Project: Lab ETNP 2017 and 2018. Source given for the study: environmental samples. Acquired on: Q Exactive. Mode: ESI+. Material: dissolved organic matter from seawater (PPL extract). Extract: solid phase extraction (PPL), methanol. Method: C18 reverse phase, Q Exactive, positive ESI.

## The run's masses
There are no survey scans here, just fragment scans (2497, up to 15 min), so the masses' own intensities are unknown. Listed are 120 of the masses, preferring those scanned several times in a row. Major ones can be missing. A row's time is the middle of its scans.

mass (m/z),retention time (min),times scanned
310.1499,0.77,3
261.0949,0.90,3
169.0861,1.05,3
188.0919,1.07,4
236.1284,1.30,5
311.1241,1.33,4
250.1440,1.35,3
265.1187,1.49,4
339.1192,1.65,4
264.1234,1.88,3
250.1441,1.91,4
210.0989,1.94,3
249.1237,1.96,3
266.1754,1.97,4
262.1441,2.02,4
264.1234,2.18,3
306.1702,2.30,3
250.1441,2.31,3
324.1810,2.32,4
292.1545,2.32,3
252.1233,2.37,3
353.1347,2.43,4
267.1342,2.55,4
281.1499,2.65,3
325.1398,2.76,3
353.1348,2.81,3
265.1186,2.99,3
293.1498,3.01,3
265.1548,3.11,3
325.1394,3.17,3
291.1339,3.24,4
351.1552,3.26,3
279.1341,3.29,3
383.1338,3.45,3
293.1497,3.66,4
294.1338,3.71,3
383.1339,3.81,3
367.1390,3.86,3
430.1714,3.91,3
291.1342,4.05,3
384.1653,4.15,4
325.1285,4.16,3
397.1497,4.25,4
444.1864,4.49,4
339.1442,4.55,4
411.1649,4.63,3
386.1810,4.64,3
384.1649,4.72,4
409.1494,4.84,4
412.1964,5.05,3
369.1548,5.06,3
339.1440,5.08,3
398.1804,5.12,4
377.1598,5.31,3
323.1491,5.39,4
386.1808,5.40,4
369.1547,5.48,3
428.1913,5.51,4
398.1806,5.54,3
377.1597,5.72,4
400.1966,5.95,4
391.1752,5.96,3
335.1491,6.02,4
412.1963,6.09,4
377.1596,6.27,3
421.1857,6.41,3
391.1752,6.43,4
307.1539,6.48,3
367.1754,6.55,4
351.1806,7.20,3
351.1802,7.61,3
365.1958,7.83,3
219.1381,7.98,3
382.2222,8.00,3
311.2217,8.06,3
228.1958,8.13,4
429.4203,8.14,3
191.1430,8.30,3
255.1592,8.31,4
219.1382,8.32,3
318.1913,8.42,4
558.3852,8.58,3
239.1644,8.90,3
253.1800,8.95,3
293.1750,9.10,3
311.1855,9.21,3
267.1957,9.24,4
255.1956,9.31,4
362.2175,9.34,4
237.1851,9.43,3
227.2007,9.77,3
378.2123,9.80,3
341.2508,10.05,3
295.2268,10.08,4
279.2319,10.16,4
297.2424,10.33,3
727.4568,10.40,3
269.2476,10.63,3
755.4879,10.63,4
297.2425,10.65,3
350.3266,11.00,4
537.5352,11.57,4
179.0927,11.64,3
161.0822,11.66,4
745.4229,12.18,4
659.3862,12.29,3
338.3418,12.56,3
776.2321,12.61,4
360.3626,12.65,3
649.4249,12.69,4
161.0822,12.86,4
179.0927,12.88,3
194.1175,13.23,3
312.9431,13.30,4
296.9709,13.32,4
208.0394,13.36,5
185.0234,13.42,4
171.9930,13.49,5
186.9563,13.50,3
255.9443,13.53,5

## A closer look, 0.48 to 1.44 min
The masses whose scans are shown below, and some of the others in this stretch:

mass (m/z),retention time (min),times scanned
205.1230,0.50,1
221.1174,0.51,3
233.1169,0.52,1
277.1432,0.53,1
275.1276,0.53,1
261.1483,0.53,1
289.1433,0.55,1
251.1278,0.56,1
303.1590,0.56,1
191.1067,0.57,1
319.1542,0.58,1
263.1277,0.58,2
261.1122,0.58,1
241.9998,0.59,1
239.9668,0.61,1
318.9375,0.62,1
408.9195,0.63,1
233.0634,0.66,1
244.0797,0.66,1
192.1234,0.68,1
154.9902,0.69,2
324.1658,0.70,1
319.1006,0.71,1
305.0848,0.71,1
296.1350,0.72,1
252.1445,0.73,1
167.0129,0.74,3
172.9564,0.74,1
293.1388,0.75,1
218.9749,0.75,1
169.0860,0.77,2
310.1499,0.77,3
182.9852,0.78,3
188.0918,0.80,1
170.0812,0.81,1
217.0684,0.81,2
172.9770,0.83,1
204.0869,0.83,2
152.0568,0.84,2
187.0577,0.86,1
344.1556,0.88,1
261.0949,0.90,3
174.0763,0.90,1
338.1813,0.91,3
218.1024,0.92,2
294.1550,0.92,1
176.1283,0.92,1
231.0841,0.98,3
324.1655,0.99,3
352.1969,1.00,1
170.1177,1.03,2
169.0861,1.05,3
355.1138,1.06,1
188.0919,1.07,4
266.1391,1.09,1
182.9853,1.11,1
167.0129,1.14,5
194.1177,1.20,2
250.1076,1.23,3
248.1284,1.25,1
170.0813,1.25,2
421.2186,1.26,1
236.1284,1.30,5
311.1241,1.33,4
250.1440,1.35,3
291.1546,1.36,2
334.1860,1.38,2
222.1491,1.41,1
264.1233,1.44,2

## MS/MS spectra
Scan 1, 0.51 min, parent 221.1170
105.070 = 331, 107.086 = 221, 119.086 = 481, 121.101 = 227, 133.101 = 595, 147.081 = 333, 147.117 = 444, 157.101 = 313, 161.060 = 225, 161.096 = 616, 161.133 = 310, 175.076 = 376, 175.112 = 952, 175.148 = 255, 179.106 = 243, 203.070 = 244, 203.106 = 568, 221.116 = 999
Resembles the [M+H]+ spectrum of Terrecyclic Acid (C=C1C(=O)CC2C3CCC(C(=O)O)C12CC3(C)C, m/z 249.1485); the precursor differs by -C2H4. Likely C13H16O3, observed as [M+H]+. The link is tentative.
Fragment ions:
m/z 105.070 C8H9+ (loss of C5H8O3)
m/z 107.086 C8H11+ (loss of C5H6O3)
m/z 119.086 C9H11+ (loss of C4H6O3)
m/z 133.101 C10H13+ (loss of C3H4O3)
m/z 147.081 C10H11O+ (loss of C3H6O2)
m/z 147.117 C11H15+ (loss of C2H2O3)
m/z 157.101 C12H13+ (loss of CH2O2 + H2O)
m/z 161.096 C11H13O+ (loss of C2H4O2)
m/z 175.076 C11H11O2+ (loss of C2H6O)
m/z 175.112 C12H15O+ (loss of CH2O2)
m/z 179.106 C11H15O2+ (loss of C2H2O)
m/z 203.106 C13H15O2+ (loss of H2O)
m/z 221.116 precursor

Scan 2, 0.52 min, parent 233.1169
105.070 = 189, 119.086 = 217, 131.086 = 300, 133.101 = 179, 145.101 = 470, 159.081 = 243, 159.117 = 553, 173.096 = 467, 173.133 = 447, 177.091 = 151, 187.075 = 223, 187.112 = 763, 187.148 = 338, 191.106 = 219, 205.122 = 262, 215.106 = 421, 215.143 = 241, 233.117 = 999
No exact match. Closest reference: artemisinin, CC1CCC2C(C)C(=O)OC3OC4(C)CCC1C32OO4 ([M+H-2H2O]+ 247.1329), shifted by -14.0157 (-CH2). That gives C14H17O3+. Treat the relationship as a lead only.
Fragment ions:
m/z 105.070 C8H9+ (loss of C6H8O3)
m/z 119.086 C9H11+ (loss of C5H6O3)
m/z 131.086 C10H11+ (loss of C4H6O3)
m/z 133.101 C10H13+ (loss of C4H4O3)
m/z 145.101 C11H13+ (loss of C3H4O3)
m/z 159.081 C11H11O+ (loss of C3H6O2)
m/z 159.117 C12H15+ (loss of C2H2O3)
m/z 173.096 C12H13O+ (loss of C2H4O2)
m/z 177.091 C11H13O2+ (loss of C3H4O)
m/z 187.112 C13H15O+ (loss of CH2O2)
m/z 191.106 C12H15O2+ (loss of C2H2O)
m/z 205.122 C13H17O2+ (loss of CO)
m/z 215.106 C14H15O2+ (loss of H2O)
m/z 233.117 precursor

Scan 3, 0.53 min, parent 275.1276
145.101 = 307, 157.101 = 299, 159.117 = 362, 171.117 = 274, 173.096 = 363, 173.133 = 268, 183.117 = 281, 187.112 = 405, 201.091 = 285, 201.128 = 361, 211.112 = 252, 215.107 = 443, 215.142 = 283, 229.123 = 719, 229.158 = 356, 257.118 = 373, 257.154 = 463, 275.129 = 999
Composition C16H19O4+; not identified further.
Fragment ions:
m/z 145.101 C11H13+ (loss of C5H6O4)
m/z 157.101 C12H13+ (loss of C4H6O4)
m/z 159.117 C12H15+ (loss of C4H4O4)
m/z 171.117 C13H15+ (loss of C3H4O4)
m/z 173.096 C12H13O+ (loss of C4H6O3)
m/z 173.133 C13H17+ (loss of C3H2O4)
m/z 183.117 C14H15+ (loss of C2H4O4)
m/z 187.112 C13H15O+ (loss of C3H4O3)
m/z 201.091 C13H13O2+ (loss of C3H6O2)
m/z 201.128 C14H17O+ (loss of C2H2O3)
m/z 211.112 C15H15O+ (loss of CH2O2 + H2O)
m/z 215.107 C14H15O2+ (loss of C2H4O2)
m/z 229.123 C15H17O2+ (loss of CH2O2)
m/z 257.118 C16H17O3+ (loss of H2O)
m/z 275.129 precursor

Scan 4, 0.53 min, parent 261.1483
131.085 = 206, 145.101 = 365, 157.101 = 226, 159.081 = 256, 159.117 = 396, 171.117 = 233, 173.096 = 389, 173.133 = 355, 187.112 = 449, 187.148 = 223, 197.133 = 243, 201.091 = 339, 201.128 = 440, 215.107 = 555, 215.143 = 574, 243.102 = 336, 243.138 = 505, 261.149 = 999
Composition C16H21O3+; not identified further.
Fragment ions:
m/z 131.085 C10H11+ (loss of C6H10O3)
m/z 145.101 C11H13+ (loss of C5H8O3)
m/z 157.101 C12H13+ (loss of C4H8O3)
m/z 159.081 C11H11O+ (loss of C5H10O2)
m/z 159.117 C12H15+ (loss of C4H6O3)
m/z 171.117 C13H15+ (loss of C3H6O3)
m/z 173.096 C12H13O+ (loss of C4H8O2)
m/z 173.133 C13H17+ (loss of C3H4O3)
m/z 187.112 C13H15O+ (loss of C3H6O2)
m/z 187.148 C14H19+ (loss of C2H2O3)
m/z 197.133 C15H17+ (loss of CH2O2 + H2O)
m/z 201.091 C13H13O2+ (loss of C3H8O)
m/z 201.128 C14H17O+ (loss of C2H4O2)
m/z 215.107 C14H15O2+ (loss of C2H6O)
m/z 215.143 C15H19O+ (loss of CH2O2)
m/z 243.138 C16H19O2+ (loss of H2O)
m/z 261.149 precursor

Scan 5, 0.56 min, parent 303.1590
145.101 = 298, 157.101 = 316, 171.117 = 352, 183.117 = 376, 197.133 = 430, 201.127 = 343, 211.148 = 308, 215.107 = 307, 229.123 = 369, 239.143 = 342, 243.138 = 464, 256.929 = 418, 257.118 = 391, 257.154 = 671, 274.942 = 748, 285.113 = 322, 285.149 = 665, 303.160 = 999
Composition C18H23O4+; not identified further.
Fragment ions:
m/z 145.101 C11H13+ (loss of C7H10O4)
m/z 157.101 C12H13+ (loss of C6H10O4)
m/z 171.117 C13H15+ (loss of C5H8O4)
m/z 183.117 C14H15+ (loss of C4H8O4)
m/z 197.133 C15H17+ (loss of C3H6O4)
m/z 201.127 C14H17O+ (loss of C4H6O3)
m/z 211.148 C16H19+ (loss of C2H4O4)
m/z 215.107 C14H15O2+ (loss of C4H8O2)
m/z 229.123 C15H17O2+ (loss of C3H6O2)
m/z 239.143 C17H19O+ (loss of CH2O2 + H2O)
m/z 243.138 C16H19O2+ (loss of C2H4O2)
m/z 257.118 C16H17O3+ (loss of C2H6O)
m/z 257.154 C17H21O2+ (loss of CH2O2)
m/z 285.149 C18H21O3+ (loss of H2O)
m/z 303.160 precursor

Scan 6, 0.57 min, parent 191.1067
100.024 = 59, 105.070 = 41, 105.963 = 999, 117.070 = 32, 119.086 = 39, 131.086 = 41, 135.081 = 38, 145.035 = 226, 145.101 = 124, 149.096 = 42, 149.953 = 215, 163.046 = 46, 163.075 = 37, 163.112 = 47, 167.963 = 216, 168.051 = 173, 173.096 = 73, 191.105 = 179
Ion formula probably C12H15O2+. Much of the strong signal is not assigned to this ion.

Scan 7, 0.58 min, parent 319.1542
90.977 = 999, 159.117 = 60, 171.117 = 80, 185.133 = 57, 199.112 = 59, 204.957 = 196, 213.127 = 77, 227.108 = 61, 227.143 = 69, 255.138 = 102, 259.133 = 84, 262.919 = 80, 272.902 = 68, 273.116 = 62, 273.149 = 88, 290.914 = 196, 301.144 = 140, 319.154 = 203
Composition C18H23O5+; not identified further. Much of the strong signal is not assigned to this ion.

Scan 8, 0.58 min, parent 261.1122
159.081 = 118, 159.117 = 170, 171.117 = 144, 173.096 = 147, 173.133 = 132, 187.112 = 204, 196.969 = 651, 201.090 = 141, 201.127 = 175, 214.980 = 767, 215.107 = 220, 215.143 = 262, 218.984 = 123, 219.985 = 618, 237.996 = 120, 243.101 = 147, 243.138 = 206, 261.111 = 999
Composition C15H17O4+; not identified further.

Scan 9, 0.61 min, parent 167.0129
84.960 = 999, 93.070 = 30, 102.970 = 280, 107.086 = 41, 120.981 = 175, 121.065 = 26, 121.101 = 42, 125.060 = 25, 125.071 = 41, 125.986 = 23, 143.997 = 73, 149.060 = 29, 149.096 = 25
Reads as inorganic or metal-containing ion.

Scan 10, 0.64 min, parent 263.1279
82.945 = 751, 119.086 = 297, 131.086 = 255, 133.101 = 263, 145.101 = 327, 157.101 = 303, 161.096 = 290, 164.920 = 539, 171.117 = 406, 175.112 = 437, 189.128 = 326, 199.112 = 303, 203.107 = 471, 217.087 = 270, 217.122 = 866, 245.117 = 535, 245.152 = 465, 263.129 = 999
Likely formula C15H18O4 ([M+H]+, ion C15H19O4+).
Fragment ions:
m/z 119.086 C9H11+ (loss of C6H8O4)
m/z 131.086 C10H11+ (loss of C5H8O4)
m/z 133.101 C10H13+ (loss of C5H6O4)
m/z 145.101 C11H13+ (loss of C4H6O4)
m/z 157.101 C12H13+ (loss of C3H6O4)
m/z 161.096 C11H13O+ (loss of C4H6O3)
m/z 171.117 C13H15+ (loss of C2H4O4)
m/z 175.112 C12H15O+ (loss of C3H4O3)
m/z 189.128 C13H17O+ (loss of C2H2O3)
m/z 199.112 C14H15O+ (loss of CH2O2 + H2O)
m/z 203.107 C13H15O2+ (loss of C2H4O2)
m/z 217.087 C13H13O3+ (loss of C2H6O)
m/z 217.122 C14H17O2+ (loss of CH2O2)
m/z 245.117 C15H17O3+ (loss of H2O)
m/z 263.129 precursor

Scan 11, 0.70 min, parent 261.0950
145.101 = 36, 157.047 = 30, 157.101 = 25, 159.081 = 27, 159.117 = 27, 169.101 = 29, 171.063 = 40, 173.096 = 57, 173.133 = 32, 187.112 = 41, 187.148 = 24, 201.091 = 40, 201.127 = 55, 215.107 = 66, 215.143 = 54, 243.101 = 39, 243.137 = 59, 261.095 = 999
Small ions: 173.133 C13H17+, 169.101 C13H13+, 159.117 C12H15+, 157.101 C12H13+, 145.101 C11H13+.

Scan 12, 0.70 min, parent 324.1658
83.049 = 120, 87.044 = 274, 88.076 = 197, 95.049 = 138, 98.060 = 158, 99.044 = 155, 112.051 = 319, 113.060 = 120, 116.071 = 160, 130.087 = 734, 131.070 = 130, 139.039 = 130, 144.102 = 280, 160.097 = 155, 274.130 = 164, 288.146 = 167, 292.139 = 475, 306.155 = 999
Composition C13H26NO8+; not identified further. This scan alone may not settle the call.
Fragment ions:
m/z 83.049 C5H7O+
m/z 87.044 C4H7O2+
m/z 88.076 C4H10NO+
m/z 95.049 C6H7O+
m/z 98.060 C5H8NO+
m/z 99.044 C5H7O2+
m/z 113.060 C6H9O2+
m/z 116.071 C5H10NO2+
m/z 130.087 C6H12NO2+ (loss of C7H14O6)
m/z 131.070 C6H11O3+ (loss of C7H15NO5)
m/z 139.039 C7H7O3+
m/z 144.102 C7H14NO2+ (loss of C6H12O6)
m/z 160.097 C7H14NO3+ (loss of C6H12O5)
m/z 292.139 C12H22NO7+ (loss of CH4O)
m/z 306.155 C13H24NO7+ (loss of H2O)

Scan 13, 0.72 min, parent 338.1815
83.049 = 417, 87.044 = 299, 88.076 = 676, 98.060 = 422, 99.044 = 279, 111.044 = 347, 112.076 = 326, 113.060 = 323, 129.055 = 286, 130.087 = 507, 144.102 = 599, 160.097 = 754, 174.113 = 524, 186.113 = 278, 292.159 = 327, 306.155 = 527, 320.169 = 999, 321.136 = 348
Likely formula C14H27NO8 ([M+H]+, ion C14H28NO8+).
Fragment ions:
m/z 83.049 C5H7O+
m/z 87.044 C4H7O2+
m/z 88.076 C4H10NO+
m/z 98.060 C5H8NO+
m/z 99.044 C5H7O2+
m/z 111.044 C6H7O2+
m/z 112.076 C6H10NO+
m/z 113.060 C6H9O2+
m/z 129.055 C6H9O3+
m/z 130.087 C6H12NO2+
m/z 144.102 C7H14NO2+ (loss of C7H14O6)
m/z 160.097 C7H14NO3+ (loss of C7H14O5)
m/z 174.113 C8H16NO3+ (loss of C6H12O5)
m/z 186.113 C9H16NO3+ (loss of C5H12O5)
m/z 306.155 C13H24NO7+ (loss of CH4O)

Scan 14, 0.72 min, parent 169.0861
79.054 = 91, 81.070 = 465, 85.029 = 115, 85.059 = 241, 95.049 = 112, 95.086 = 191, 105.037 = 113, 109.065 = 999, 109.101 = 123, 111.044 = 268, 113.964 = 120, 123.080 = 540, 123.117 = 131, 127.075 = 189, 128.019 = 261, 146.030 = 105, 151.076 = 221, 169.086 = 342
Likely formula C9H12O3 ([M+H]+, ion C9H13O3+).
Fragment ions:
m/z 79.054 C6H7+ (loss of C3H6O3)
m/z 81.070 C6H9+ (loss of C3H4O3)
m/z 85.029 C4H5O2+ (loss of C5H8O)
m/z 95.049 C6H7O+ (loss of C3H6O2)
m/z 95.086 C7H11+ (loss of C2H2O3)
m/z 109.065 C7H9O+ (loss of C2H4O2)
m/z 111.044 C6H7O2+ (loss of C3H6O)
m/z 127.075 C7H11O2+ (loss of C2H2O)
m/z 151.076 C9H11O2+ (loss of H2O)
m/z 169.086 precursor
Ranked candidates for C9H12O3 [M+H]+:
3,5-dimethyl-5-(2-oxopropyl)furan-2-one, CC(=O)CC1(C)C=C(C)C(=O)O1 10%
3-methyl-2-(3-oxobutyl)-2H-furan-5-one, CC(=O)CCC1OC(=O)C=C1C 8%
CC(=O)CC1(C)OC(C)=CC1=O (in silico) 4%
none of these 78%

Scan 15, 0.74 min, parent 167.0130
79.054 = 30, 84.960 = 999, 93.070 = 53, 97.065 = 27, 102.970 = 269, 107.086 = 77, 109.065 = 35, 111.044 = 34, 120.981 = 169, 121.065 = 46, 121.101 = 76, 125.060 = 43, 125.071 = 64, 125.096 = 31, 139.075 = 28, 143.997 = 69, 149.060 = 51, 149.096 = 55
Reads as inorganic or metal-containing ion.

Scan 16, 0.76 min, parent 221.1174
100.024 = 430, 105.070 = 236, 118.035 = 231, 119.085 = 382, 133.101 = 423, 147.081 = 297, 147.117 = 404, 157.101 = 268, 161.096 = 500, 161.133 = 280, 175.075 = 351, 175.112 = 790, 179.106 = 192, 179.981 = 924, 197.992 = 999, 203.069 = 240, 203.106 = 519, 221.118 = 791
Ion formula probably C13H17O3+.
Fragment ions:
m/z 105.070 C8H9+ (loss of C5H8O3)
m/z 119.085 C9H11+ (loss of C4H6O3)
m/z 133.101 C10H13+ (loss of C3H4O3)
m/z 147.081 C10H11O+ (loss of C3H6O2)
m/z 147.117 C11H15+ (loss of C2H2O3)
m/z 157.101 C12H13+ (loss of CH2O2 + H2O)
m/z 161.096 C11H13O+ (loss of C2H4O2)
m/z 175.075 C11H11O2+ (loss of C2H6O)
m/z 175.112 C12H15O+ (loss of CH2O2)
m/z 179.106 C11H15O2+ (loss of C2H2O)
m/z 203.106 C13H15O2+ (loss of H2O)
m/z 221.118 precursor

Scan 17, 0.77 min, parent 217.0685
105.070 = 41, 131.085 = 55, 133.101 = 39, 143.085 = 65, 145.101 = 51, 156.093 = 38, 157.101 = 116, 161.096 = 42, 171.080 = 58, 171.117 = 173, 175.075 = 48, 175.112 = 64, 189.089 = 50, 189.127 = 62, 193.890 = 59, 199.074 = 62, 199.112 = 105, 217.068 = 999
Ion formula probably C7H14NaO6+. This scan alone may not settle the call.

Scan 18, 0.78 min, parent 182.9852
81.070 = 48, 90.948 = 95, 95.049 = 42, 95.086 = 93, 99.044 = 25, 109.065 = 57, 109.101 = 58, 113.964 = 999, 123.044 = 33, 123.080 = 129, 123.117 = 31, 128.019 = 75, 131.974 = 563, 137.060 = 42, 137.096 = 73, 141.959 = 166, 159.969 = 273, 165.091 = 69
Reads as inorganic or metal-containing ion. This scan alone may not settle the call.

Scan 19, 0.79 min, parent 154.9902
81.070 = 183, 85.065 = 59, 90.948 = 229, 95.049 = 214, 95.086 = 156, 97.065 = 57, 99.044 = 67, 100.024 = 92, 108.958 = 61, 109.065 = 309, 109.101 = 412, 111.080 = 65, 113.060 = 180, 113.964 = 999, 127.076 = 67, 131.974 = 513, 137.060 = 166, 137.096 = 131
Likely iron adduct ion: FeC4H7N2O+.

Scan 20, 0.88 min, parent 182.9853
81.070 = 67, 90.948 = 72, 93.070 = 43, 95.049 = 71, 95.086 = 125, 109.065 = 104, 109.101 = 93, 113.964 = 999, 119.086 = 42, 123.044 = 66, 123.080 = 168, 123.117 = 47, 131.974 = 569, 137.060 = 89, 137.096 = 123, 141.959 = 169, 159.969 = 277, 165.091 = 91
Likely iron adduct ion: FeC5H7N2O2+. This scan alone may not settle the call.

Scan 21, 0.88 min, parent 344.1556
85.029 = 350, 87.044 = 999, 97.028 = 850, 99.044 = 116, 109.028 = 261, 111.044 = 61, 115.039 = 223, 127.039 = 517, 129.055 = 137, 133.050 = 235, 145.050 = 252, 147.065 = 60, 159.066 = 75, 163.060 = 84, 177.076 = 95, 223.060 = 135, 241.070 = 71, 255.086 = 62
Likely formula C12H22O10 ([M+NH4]+, ion C12H26NO10+). Class: Organooxygen compounds.
Fragment ions:
m/z 85.029 C4H5O2+
m/z 87.044 C4H7O2+
m/z 97.028 C5H5O2+
m/z 99.044 C5H7O2+
m/z 109.028 C6H5O2+
m/z 111.044 C6H7O2+
m/z 115.039 C5H7O3+
m/z 127.039 C6H7O3+
m/z 129.055 C6H9O3+
m/z 133.050 C5H9O4+
m/z 145.050 C6H9O4+
m/z 147.065 C6H11O4+ (loss of C6H15NO6)
m/z 159.066 C7H11O4+
m/z 163.060 C6H11O5+ (loss of C6H15NO5)
m/z 177.076 C7H13O5+ (loss of C5H13NO5)
m/z 241.070 C11H13O6+
m/z 255.086 C12H15O6+

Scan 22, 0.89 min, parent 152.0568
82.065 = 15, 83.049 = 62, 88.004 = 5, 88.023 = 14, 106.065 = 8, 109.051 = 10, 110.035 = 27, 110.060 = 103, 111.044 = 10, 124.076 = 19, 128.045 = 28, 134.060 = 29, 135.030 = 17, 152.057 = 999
Composition C5H6N5O+; not identified further.

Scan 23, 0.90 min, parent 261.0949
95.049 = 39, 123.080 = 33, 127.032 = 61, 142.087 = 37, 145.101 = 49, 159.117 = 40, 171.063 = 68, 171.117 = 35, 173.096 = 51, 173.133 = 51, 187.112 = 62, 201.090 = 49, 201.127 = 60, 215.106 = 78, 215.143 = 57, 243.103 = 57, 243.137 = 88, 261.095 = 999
Ion formula probably C9H18NaO7+. This scan alone may not settle the call.

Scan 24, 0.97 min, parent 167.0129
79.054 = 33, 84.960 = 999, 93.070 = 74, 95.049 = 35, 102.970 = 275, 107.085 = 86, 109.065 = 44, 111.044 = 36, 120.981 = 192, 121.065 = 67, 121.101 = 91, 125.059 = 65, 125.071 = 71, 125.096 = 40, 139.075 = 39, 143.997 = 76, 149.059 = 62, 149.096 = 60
Reads as inorganic or metal-containing ion. This scan alone may not settle the call.

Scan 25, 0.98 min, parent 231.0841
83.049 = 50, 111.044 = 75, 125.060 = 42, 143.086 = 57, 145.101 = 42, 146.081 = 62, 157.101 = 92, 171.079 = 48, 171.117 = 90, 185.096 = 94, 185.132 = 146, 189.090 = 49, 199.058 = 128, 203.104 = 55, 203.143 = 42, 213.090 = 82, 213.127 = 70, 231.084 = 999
Composition C8H16NaO6+; not identified further. This scan alone may not settle the call.

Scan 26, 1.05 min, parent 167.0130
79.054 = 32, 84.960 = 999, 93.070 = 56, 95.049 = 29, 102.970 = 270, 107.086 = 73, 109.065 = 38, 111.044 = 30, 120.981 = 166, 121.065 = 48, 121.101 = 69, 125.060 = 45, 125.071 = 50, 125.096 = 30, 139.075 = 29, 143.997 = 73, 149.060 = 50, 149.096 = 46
Reads as inorganic or metal-containing ion.

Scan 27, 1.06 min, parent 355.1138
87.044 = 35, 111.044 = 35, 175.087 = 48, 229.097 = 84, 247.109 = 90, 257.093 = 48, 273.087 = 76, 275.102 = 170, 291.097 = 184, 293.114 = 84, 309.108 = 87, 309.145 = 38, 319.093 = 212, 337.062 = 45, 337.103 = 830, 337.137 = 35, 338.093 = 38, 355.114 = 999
Likely formula C15H18N2O8 ([M+H]+, ion C15H19N2O8+).
Fragment ions:
m/z 87.044 C4H7O2+
m/z 111.044 C6H7O2+
m/z 175.087 C10H11N2O+ (loss of C5H8O7)
m/z 229.097 C13H13N2O2+ (loss of C2H6O6)
m/z 257.093 C14H13N2O3+
m/z 273.087 C14H13N2O4+
m/z 275.102 C14H15N2O4+ (loss of CH4O4)
m/z 291.097 C14H15N2O5+ (loss of CH2O2 + H2O)
m/z 309.108 C14H17N2O6+ (loss of CH2O2)
m/z 319.093 C15H15N2O6+ (loss of 2 H2O)
m/z 337.103 C15H17N2O7+ (loss of H2O)
m/z 355.114 precursor
Ranked candidates for C15H18N2O8 [M+H]+:
O=C(O)CCCC(NC=CC1=CC(C(=O)O)=NC(C(=O)O)C1)C(=O)O (in silico) 8%
Nc1c(CC(=O)O)c(N)c(CC(=O)O)c(CC(=O)O)c1CCC(=O)O 4%
Nc1c(CCC(=O)O)c(CC(=O)O)c(N)c(CC(=O)O)c1CC(=O)O 3%
none of these 85%

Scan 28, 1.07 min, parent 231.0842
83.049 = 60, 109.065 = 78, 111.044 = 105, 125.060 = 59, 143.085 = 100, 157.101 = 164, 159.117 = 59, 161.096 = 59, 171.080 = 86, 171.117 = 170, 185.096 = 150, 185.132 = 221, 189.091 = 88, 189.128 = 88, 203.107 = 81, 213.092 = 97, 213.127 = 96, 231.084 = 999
Composition C8H16NaO6+; not identified further. This scan alone may not settle the call.

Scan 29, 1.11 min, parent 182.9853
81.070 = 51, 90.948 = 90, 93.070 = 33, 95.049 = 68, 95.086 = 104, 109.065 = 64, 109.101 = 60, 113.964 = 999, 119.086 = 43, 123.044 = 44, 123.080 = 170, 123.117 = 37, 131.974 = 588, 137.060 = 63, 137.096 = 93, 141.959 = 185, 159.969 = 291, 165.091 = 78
Likely iron adduct ion: FeC5H7N2O2+. This scan alone may not settle the call.

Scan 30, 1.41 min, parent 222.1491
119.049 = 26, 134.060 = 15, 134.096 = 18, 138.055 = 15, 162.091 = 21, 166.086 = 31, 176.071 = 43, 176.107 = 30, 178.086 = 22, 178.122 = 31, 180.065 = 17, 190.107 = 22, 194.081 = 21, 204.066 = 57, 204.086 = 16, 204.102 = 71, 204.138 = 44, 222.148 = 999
Ion formula probably C13H20NO2+.
Fragment ions:
m/z 119.049 C8H7O+ (loss of C5H13NO)
m/z 134.060 C8H8NO+ (loss of C5H12O)
m/z 134.096 C9H12N+ (loss of C4H8O2)
m/z 138.055 C7H8NO2+ (loss of C6H12)
m/z 162.091 C10H12NO+ (loss of C3H8O)
m/z 166.086 C9H12NO2+ (loss of C4H8)
m/z 176.107 C11H14NO+ (loss of C2H6O)
m/z 178.086 C10H12NO2+ (loss of C3H8)
m/z 178.122 C11H16NO+ (loss of C2H4O)
m/z 204.138 C13H18NO+ (loss of H2O)
m/z 222.148 precursor

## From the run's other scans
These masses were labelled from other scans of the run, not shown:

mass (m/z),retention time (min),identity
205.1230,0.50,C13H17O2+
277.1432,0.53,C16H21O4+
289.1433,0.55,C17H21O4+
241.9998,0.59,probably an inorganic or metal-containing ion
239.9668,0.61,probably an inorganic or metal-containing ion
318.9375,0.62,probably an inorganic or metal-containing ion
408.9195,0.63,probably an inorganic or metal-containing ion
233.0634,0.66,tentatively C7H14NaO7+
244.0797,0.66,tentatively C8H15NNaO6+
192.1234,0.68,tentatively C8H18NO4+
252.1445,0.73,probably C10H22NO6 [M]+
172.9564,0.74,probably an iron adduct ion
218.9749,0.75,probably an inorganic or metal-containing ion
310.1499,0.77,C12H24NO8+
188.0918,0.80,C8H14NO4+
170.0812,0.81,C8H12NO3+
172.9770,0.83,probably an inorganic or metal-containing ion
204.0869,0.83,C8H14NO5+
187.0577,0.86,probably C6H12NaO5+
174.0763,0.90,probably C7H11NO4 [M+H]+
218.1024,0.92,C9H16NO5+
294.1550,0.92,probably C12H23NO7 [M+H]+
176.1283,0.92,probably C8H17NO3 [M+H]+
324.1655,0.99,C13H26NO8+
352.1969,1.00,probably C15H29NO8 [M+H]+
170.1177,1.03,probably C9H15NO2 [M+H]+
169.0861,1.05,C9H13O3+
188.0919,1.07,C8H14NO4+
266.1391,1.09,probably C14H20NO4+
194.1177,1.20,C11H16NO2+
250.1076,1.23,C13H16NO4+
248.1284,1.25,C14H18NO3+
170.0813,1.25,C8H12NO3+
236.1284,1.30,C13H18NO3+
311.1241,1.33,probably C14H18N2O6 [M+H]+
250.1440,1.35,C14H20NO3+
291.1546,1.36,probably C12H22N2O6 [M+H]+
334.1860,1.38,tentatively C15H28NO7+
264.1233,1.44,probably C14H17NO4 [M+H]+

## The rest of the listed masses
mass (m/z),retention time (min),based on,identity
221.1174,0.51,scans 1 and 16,probably C13H16O3 [M+H]+
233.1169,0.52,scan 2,C14H17O3+
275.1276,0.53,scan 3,C16H19O4+
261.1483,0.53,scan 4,C16H21O3+
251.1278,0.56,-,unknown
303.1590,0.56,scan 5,C18H23O4+
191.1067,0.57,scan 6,tentatively C12H15O2+ (the spectrum may be mixed)
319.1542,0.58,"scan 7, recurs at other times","probably C18H23O5+ (the spectrum may be mixed) (perhaps background, or a peak's tail)"
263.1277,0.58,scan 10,probably C15H18O4 [M+H]+
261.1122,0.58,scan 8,probably C15H17O4+
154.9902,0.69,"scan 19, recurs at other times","probably an iron adduct ion (perhaps background, or a peak's tail)"
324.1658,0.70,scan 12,probably C13H26NO8+
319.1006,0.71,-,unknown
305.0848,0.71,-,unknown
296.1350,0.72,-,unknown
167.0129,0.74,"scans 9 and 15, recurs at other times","probably an inorganic or metal-containing ion (perhaps background, or a peak's tail)"
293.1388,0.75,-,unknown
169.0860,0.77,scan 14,probably C9H12O3 [M+H]+
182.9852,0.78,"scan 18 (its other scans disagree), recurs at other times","probably an inorganic or metal-containing ion (perhaps background, or a peak's tail)"
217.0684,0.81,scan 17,tentatively C7H14NaO6+
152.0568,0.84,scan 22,probably C5H6N5O+
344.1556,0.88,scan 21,probably C12H22O10 [M+NH4]+
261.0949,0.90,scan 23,tentatively C9H18NaO7+
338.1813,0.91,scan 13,probably C14H27NO8 [M+H]+
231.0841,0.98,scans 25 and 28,probably C8H16NaO6+
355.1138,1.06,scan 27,probably C15H18N2O8 [M+H]+
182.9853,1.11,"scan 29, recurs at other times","probably an iron adduct ion (perhaps background, or a peak's tail)"
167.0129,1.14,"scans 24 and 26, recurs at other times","probably an inorganic or metal-containing ion (perhaps background, or a peak's tail)"
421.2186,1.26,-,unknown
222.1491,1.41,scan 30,tentatively C13H20NO2+